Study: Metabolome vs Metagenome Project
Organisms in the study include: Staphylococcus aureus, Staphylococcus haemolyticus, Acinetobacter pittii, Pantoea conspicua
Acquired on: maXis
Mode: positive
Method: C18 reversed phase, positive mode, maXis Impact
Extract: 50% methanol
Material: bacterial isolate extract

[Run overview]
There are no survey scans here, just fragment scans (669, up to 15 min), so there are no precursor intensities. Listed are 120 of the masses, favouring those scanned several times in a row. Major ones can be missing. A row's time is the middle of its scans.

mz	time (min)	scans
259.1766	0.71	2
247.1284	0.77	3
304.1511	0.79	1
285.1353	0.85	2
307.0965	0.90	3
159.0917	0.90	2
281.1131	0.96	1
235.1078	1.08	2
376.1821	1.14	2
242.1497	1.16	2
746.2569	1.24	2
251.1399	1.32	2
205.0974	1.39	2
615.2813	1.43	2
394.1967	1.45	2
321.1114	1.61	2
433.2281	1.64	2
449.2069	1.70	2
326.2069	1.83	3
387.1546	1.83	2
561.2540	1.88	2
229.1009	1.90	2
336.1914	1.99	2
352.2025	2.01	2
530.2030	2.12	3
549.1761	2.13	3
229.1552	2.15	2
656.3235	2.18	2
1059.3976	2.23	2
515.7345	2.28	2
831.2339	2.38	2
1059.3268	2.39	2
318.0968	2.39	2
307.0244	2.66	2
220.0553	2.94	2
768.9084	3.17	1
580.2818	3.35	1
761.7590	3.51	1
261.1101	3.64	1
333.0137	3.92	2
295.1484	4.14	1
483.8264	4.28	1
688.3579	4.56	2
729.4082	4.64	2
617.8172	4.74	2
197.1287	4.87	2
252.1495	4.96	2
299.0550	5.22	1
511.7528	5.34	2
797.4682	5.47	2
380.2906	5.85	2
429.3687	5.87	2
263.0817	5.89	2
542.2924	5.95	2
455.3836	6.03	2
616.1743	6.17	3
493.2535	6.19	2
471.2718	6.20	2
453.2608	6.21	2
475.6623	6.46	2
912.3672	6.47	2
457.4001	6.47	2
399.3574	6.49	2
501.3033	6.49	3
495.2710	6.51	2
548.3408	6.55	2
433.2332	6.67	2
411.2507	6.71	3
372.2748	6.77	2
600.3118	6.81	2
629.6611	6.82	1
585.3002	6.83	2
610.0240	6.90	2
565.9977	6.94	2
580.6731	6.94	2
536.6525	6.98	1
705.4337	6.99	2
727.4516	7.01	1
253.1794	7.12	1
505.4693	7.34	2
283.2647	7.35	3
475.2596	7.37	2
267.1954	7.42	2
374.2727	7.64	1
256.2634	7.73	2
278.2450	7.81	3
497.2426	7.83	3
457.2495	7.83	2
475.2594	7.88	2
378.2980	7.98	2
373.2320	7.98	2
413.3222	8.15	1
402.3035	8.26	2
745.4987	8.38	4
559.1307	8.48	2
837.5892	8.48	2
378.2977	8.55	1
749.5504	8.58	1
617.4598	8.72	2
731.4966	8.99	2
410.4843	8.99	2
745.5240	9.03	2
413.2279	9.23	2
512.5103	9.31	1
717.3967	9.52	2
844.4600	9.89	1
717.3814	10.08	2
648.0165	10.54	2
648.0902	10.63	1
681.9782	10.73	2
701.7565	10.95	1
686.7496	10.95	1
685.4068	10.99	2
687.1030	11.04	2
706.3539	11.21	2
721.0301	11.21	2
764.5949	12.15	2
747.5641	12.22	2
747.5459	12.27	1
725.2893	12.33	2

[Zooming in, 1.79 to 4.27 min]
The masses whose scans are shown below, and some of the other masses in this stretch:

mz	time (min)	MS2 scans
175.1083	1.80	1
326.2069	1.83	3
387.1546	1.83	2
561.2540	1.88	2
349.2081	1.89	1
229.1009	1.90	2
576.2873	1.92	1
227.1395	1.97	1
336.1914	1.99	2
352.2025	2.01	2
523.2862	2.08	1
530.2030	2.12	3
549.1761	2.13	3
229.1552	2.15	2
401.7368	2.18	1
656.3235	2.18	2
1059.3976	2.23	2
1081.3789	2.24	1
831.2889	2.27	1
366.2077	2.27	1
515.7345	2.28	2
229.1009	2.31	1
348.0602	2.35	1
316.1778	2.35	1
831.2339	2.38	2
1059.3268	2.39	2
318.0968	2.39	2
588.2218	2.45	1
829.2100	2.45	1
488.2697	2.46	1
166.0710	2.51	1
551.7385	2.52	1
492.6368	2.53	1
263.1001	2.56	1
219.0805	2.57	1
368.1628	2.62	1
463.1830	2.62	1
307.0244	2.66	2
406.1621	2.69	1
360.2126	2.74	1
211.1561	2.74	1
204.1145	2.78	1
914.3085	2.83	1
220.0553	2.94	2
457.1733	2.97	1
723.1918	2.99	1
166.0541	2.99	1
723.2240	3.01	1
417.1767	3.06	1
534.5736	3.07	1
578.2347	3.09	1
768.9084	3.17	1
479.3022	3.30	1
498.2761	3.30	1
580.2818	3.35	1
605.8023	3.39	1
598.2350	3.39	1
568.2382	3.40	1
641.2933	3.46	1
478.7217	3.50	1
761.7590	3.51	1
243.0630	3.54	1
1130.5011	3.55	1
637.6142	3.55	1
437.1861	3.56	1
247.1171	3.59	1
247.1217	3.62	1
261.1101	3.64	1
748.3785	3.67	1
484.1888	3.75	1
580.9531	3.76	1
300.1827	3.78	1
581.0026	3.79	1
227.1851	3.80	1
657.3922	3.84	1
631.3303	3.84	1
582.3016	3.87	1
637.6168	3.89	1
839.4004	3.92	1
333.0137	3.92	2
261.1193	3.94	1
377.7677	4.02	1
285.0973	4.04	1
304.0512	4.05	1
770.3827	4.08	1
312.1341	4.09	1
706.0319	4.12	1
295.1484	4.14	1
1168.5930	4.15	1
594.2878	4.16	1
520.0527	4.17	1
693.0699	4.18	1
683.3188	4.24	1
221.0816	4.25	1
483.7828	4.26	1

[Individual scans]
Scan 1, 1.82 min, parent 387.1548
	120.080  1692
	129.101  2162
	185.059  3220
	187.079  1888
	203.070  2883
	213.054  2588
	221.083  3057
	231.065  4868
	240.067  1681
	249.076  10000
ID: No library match. No confident formula. Fragments with one fitting formula: 120.080 C8H10N+.

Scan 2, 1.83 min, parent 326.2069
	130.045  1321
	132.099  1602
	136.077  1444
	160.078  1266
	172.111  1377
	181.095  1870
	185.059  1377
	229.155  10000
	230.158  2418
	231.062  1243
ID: Ion formula C16H28N3O4+; adduct and structure open. A better scan would help confirm this.

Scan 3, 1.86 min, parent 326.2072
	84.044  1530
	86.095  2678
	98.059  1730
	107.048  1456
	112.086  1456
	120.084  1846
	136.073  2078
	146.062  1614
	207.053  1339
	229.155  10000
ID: Ion C16H28N3O4+, likely [M+H]+ of C16H27N3O4; structure open. A better scan would help confirm this. Estimated probability 0.83.
Chance of each structure for C16H27N3O4 [M+H]+:
Pro-Pro-Ile, CCC(C)C(NC(=O)C1CCCN1C(=O)C1CCCN1)C(=O)O, p=15%
Pro-Pro-Leu, CC(C)CC(NC(=O)C1CCCN1C(=O)C1CCCN1)C(=O)O, p=14%
CC(C)C(NC(=O)C1CCN(C(=O)C2CCCN2)CC1)C(=O)O, p=6%
not listed, p=65%

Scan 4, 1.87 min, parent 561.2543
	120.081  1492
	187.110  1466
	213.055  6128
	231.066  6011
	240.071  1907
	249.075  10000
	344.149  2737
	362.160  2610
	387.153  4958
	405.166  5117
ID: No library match. No confident formula. Fragments with one fitting formula: 120.081 C8H10N+.

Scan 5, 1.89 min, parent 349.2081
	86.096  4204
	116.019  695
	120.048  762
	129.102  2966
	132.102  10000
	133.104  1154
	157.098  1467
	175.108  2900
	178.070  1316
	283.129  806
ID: Tentative composition C14H29N4O6+. Estimated probability 0.54.

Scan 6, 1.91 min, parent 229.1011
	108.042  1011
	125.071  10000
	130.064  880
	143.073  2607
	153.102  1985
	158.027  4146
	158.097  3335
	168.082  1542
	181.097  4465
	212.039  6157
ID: Ion C10H17N2O2S+, likely [M+H]+ of C10H16N2O2S; structure open. A better scan would help confirm this. Estimated probability 0.90.
Chance of each structure for C10H16N2O2S [M+H]+:
cyclo(methionylpropyl), CSCCC1NC(=O)C2CCCN2C1=O, p=43%
not listed, p=57%

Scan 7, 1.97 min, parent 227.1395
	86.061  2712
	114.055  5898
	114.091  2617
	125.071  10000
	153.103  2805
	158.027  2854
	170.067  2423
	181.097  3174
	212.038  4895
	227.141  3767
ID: Ion C11H19N2O3+, likely [M+H]+ of C11H18N2O3; structure open. Estimated probability 0.94. Likely class: Carboxylic acids and derivatives.

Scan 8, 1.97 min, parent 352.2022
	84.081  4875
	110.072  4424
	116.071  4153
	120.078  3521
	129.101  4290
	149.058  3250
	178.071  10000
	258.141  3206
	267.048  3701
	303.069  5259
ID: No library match. No confident formula. Fragments with one fitting formula: 116.071 C5H10NO2+, 84.081 C5H10N+.

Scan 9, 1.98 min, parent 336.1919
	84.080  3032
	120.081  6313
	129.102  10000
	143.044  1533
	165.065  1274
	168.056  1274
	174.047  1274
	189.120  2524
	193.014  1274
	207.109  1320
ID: Ion C17H26N3O4+, likely [M+H]+ of C17H25N3O4; structure open. Estimated probability 0.81.
Chance of each structure for C17H25N3O4 [M+H]+:
CC(=O)NC(Cc1ccccc1)C(=O)NC(CCCCN)C(=O)O, p=13%
CC(=O)NCCCCC(NC(=O)C(N)Cc1ccccc1)C(=O)O (in silico), p=5%
not listed, p=82%

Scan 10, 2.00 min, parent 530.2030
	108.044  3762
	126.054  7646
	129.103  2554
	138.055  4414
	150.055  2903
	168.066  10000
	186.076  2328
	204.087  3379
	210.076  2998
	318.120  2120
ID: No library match. No confident formula. Fragments with one fitting formula: 168.066 C8H10NO3+, 129.103 C6H13N2O+.

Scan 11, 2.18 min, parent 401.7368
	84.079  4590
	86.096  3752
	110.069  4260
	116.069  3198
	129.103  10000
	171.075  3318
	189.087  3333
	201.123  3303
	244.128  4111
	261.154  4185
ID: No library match. No confident formula. Fragments with one fitting formula: 129.103 C6H13N2O+, 86.096 C5H12N+.

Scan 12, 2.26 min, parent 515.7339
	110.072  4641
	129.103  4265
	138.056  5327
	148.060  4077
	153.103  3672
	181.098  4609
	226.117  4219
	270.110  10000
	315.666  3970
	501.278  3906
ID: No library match. No confident formula. Fragments with one fitting formula: 138.056 C7H8NO2+, 129.103 C6H13N2O+.

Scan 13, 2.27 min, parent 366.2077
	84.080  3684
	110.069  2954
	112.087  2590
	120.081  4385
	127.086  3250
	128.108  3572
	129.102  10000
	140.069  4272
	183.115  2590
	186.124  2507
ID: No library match. No confident formula. Fragments with one fitting formula: 128.108 C7H14NO+, 120.081 C8H10N+, 84.080 C5H10N+.

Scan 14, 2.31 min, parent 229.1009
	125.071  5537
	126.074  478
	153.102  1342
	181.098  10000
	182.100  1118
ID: Assigned ions: 181.098 C9H13N2O2+, 153.102 C8H13N2O+, 125.071 C6H9N2O+. [M+H]+ of C10H16N2O2S; a weak lead is cyclo(methionylpropyl), CSCCC1NC(=O)C2CCCN2C1=O or something close to it. Estimated probability 0.60.

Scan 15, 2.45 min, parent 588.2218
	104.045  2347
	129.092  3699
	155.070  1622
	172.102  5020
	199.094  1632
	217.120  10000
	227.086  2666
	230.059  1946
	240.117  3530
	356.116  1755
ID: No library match. No confident formula.

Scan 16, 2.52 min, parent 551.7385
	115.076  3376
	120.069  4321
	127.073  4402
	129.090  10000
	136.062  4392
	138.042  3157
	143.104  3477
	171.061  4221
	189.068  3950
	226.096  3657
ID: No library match. No confident formula. Fragments with one fitting formula: 115.076 C6H11O2+.

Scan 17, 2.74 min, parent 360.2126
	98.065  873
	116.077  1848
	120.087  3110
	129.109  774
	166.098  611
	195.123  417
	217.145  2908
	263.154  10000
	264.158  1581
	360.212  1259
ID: Tentative composition C16H30N3O6+. This spectrum alone may not be enough to confirm it.

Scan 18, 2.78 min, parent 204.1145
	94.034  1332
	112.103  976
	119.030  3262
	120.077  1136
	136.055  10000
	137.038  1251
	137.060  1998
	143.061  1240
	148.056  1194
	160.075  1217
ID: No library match. No confident formula.

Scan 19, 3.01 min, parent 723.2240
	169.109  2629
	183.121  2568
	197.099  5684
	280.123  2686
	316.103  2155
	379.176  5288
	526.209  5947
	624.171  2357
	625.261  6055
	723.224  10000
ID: C34H34ClF2N8O6+ fits the precursor's mass; [M+H]+ of C34H33ClF2N8O6. Structure not assigned.

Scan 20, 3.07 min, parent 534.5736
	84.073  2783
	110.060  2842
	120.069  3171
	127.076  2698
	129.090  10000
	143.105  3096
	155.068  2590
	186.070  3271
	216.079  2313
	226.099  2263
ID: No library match. No confident formula. Fragments with one fitting formula: 127.076 C7H11O2+.

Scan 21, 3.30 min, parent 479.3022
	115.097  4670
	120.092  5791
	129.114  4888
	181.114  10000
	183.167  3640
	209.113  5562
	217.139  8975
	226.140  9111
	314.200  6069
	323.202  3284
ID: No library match. No confident formula. Fragments with one fitting formula: 115.097 C4H11N4+.

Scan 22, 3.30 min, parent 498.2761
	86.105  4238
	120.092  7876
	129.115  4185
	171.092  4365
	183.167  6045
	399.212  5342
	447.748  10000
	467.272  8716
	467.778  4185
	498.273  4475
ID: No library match. No confident formula.

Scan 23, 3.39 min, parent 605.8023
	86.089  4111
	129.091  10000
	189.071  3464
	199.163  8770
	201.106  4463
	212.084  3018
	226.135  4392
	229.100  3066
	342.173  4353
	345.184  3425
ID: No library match. No confident formula. Fragments with one fitting formula: 129.091 C7H13O2+.

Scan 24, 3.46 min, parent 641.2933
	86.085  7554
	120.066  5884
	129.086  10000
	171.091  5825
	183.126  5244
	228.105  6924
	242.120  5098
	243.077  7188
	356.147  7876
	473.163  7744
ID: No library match. No confident formula. Fragments with one fitting formula: 171.091 C11H11N2+, 120.066 C4H10NO3+.

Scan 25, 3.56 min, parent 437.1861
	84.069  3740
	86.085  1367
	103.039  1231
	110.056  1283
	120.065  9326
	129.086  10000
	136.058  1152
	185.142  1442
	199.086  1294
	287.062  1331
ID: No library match. No confident formula. Fragments with one fitting formula: 120.065 C4H10NO3+, 103.039 C4H7O3+.

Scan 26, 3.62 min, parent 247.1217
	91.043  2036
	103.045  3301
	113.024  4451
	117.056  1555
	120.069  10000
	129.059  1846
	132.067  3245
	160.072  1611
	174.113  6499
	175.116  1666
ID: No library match. No confident formula.

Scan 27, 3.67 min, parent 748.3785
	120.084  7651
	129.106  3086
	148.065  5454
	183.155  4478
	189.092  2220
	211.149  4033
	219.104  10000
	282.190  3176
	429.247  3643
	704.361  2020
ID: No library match. No confident formula.

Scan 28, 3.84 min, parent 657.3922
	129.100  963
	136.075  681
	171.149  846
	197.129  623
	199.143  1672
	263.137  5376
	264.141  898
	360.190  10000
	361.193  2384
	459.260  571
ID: [M+H]+ of C34H52N6O7; a weak lead is CC(C)C(N)C(=O)NC(C(=O)NC(C(=O)N1CCCC1C(=O)N1CCCC1C(=O)NC(Cc1ccccc1)C(=O)O)C(C)C)C(C)C or something close to it. Estimated probability 0.70. Likely class: Polypeptides.

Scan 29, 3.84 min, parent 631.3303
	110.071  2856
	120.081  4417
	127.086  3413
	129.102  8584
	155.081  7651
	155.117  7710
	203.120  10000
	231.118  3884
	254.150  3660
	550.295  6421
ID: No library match. No confident formula. Fragments with one fitting formula: 120.081 C8H10N+.

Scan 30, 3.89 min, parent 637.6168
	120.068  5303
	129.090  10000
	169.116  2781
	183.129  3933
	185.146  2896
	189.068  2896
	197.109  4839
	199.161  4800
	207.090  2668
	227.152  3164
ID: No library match. No confident formula.

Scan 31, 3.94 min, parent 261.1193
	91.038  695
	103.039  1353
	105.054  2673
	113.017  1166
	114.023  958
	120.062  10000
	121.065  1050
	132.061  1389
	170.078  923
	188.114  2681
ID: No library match. No confident formula. Fragments with one fitting formula: 105.054 C4H9O3+, 103.039 C4H7O3+, 91.038 C3H7O3+.

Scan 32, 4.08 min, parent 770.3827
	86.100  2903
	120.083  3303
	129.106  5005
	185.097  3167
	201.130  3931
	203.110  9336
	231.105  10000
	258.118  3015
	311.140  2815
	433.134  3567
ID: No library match. No confident formula.

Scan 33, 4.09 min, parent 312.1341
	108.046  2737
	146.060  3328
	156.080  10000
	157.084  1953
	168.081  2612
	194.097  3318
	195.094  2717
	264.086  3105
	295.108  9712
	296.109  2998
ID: Ion C17H18N3O3+, likely [M+H]+ of C17H17N3O3; structure open. Estimated probability 0.73.

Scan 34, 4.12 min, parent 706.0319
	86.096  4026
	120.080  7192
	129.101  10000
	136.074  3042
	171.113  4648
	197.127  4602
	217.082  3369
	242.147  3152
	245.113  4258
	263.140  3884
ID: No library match. No confident formula. Fragments with one fitting formula: 120.080 C8H10N+, 86.096 C5H12N+.

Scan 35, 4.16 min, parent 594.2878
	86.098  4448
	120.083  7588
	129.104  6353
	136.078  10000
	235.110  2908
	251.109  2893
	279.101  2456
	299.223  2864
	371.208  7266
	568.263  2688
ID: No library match. No confident formula.

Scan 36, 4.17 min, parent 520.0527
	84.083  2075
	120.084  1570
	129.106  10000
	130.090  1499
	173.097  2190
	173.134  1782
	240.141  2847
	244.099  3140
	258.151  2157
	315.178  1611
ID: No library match. No confident formula.

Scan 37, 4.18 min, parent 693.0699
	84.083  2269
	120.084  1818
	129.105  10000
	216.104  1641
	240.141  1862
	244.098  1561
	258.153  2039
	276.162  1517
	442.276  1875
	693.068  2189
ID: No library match. No confident formula.

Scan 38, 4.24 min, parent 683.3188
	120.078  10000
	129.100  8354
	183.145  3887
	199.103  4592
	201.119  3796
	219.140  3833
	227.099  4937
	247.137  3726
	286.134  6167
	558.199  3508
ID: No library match. No confident formula.

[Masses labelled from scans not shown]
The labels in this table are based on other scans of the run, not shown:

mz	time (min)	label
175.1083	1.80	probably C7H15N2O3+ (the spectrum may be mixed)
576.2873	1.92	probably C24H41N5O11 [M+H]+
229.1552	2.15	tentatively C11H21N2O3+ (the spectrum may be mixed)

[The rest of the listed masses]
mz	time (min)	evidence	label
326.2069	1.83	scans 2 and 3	probably C16H27N3O4 [M+H]+
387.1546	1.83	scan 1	unlabelled
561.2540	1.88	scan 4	unlabelled
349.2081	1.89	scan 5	tentatively C14H29N4O6+
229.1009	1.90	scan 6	probably C10H16N2O2S [M+H]+
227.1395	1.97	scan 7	probably C11H18N2O3 [M+H]+
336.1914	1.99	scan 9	probably C17H25N3O4 [M+H]+
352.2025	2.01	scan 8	unlabelled
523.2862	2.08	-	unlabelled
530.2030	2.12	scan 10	unlabelled
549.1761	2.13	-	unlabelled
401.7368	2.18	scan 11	unlabelled
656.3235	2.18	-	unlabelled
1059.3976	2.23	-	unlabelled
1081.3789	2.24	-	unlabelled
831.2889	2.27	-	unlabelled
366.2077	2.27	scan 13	unlabelled
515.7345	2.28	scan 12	unlabelled
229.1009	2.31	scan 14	tentatively cyclo(methionylpropyl) or an isomer, C10H16N2O2S [M+H]+
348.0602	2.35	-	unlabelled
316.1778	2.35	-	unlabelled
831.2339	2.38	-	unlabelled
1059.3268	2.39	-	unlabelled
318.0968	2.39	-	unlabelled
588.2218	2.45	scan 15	unlabelled
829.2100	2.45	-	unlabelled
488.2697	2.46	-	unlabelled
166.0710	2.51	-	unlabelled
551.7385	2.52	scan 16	unlabelled
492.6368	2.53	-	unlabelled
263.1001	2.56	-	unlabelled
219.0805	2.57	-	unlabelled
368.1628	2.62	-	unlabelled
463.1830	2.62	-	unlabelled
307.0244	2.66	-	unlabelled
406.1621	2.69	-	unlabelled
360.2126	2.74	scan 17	tentatively C16H30N3O6+
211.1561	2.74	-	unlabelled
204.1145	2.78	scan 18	unlabelled
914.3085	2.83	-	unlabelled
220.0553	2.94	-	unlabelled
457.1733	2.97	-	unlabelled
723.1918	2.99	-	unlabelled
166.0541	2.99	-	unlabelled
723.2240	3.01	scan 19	probably C34H33ClF2N8O6 [M+H]+
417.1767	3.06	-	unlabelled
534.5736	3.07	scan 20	unlabelled
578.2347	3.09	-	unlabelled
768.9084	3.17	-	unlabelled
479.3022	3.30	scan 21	unlabelled
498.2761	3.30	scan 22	unlabelled
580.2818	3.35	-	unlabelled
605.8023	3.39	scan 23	unlabelled
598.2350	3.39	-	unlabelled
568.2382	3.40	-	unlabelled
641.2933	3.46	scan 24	unlabelled
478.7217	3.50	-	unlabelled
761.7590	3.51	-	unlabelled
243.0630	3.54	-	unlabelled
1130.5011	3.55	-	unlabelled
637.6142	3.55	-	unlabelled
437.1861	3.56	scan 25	unlabelled
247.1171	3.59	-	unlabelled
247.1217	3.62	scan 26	unlabelled
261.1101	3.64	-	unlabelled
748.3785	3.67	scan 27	unlabelled
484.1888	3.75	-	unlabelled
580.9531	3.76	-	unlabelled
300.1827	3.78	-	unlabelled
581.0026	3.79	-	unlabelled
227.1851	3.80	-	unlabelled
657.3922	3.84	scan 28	tentatively CC(C)C(N)C(=O)NC(C(=O)NC(C(=O)N1CCCC1C(=O)N1CCCC1C(=O)NC(Cc1ccccc1)C(=O)O)C(C)C)C(C)C or an isomer, C34H52N6O7 [M+H]+
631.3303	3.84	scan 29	unlabelled
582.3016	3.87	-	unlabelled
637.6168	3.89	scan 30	unlabelled
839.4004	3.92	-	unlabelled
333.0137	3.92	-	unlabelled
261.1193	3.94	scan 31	unlabelled
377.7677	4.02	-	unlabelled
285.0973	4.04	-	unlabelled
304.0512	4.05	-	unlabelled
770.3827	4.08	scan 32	unlabelled
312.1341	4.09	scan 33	probably C17H17N3O3 [M+H]+
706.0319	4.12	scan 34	unlabelled
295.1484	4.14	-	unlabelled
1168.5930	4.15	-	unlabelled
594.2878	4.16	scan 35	unlabelled
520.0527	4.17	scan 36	unlabelled
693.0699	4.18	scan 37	unlabelled
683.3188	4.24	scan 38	unlabelled
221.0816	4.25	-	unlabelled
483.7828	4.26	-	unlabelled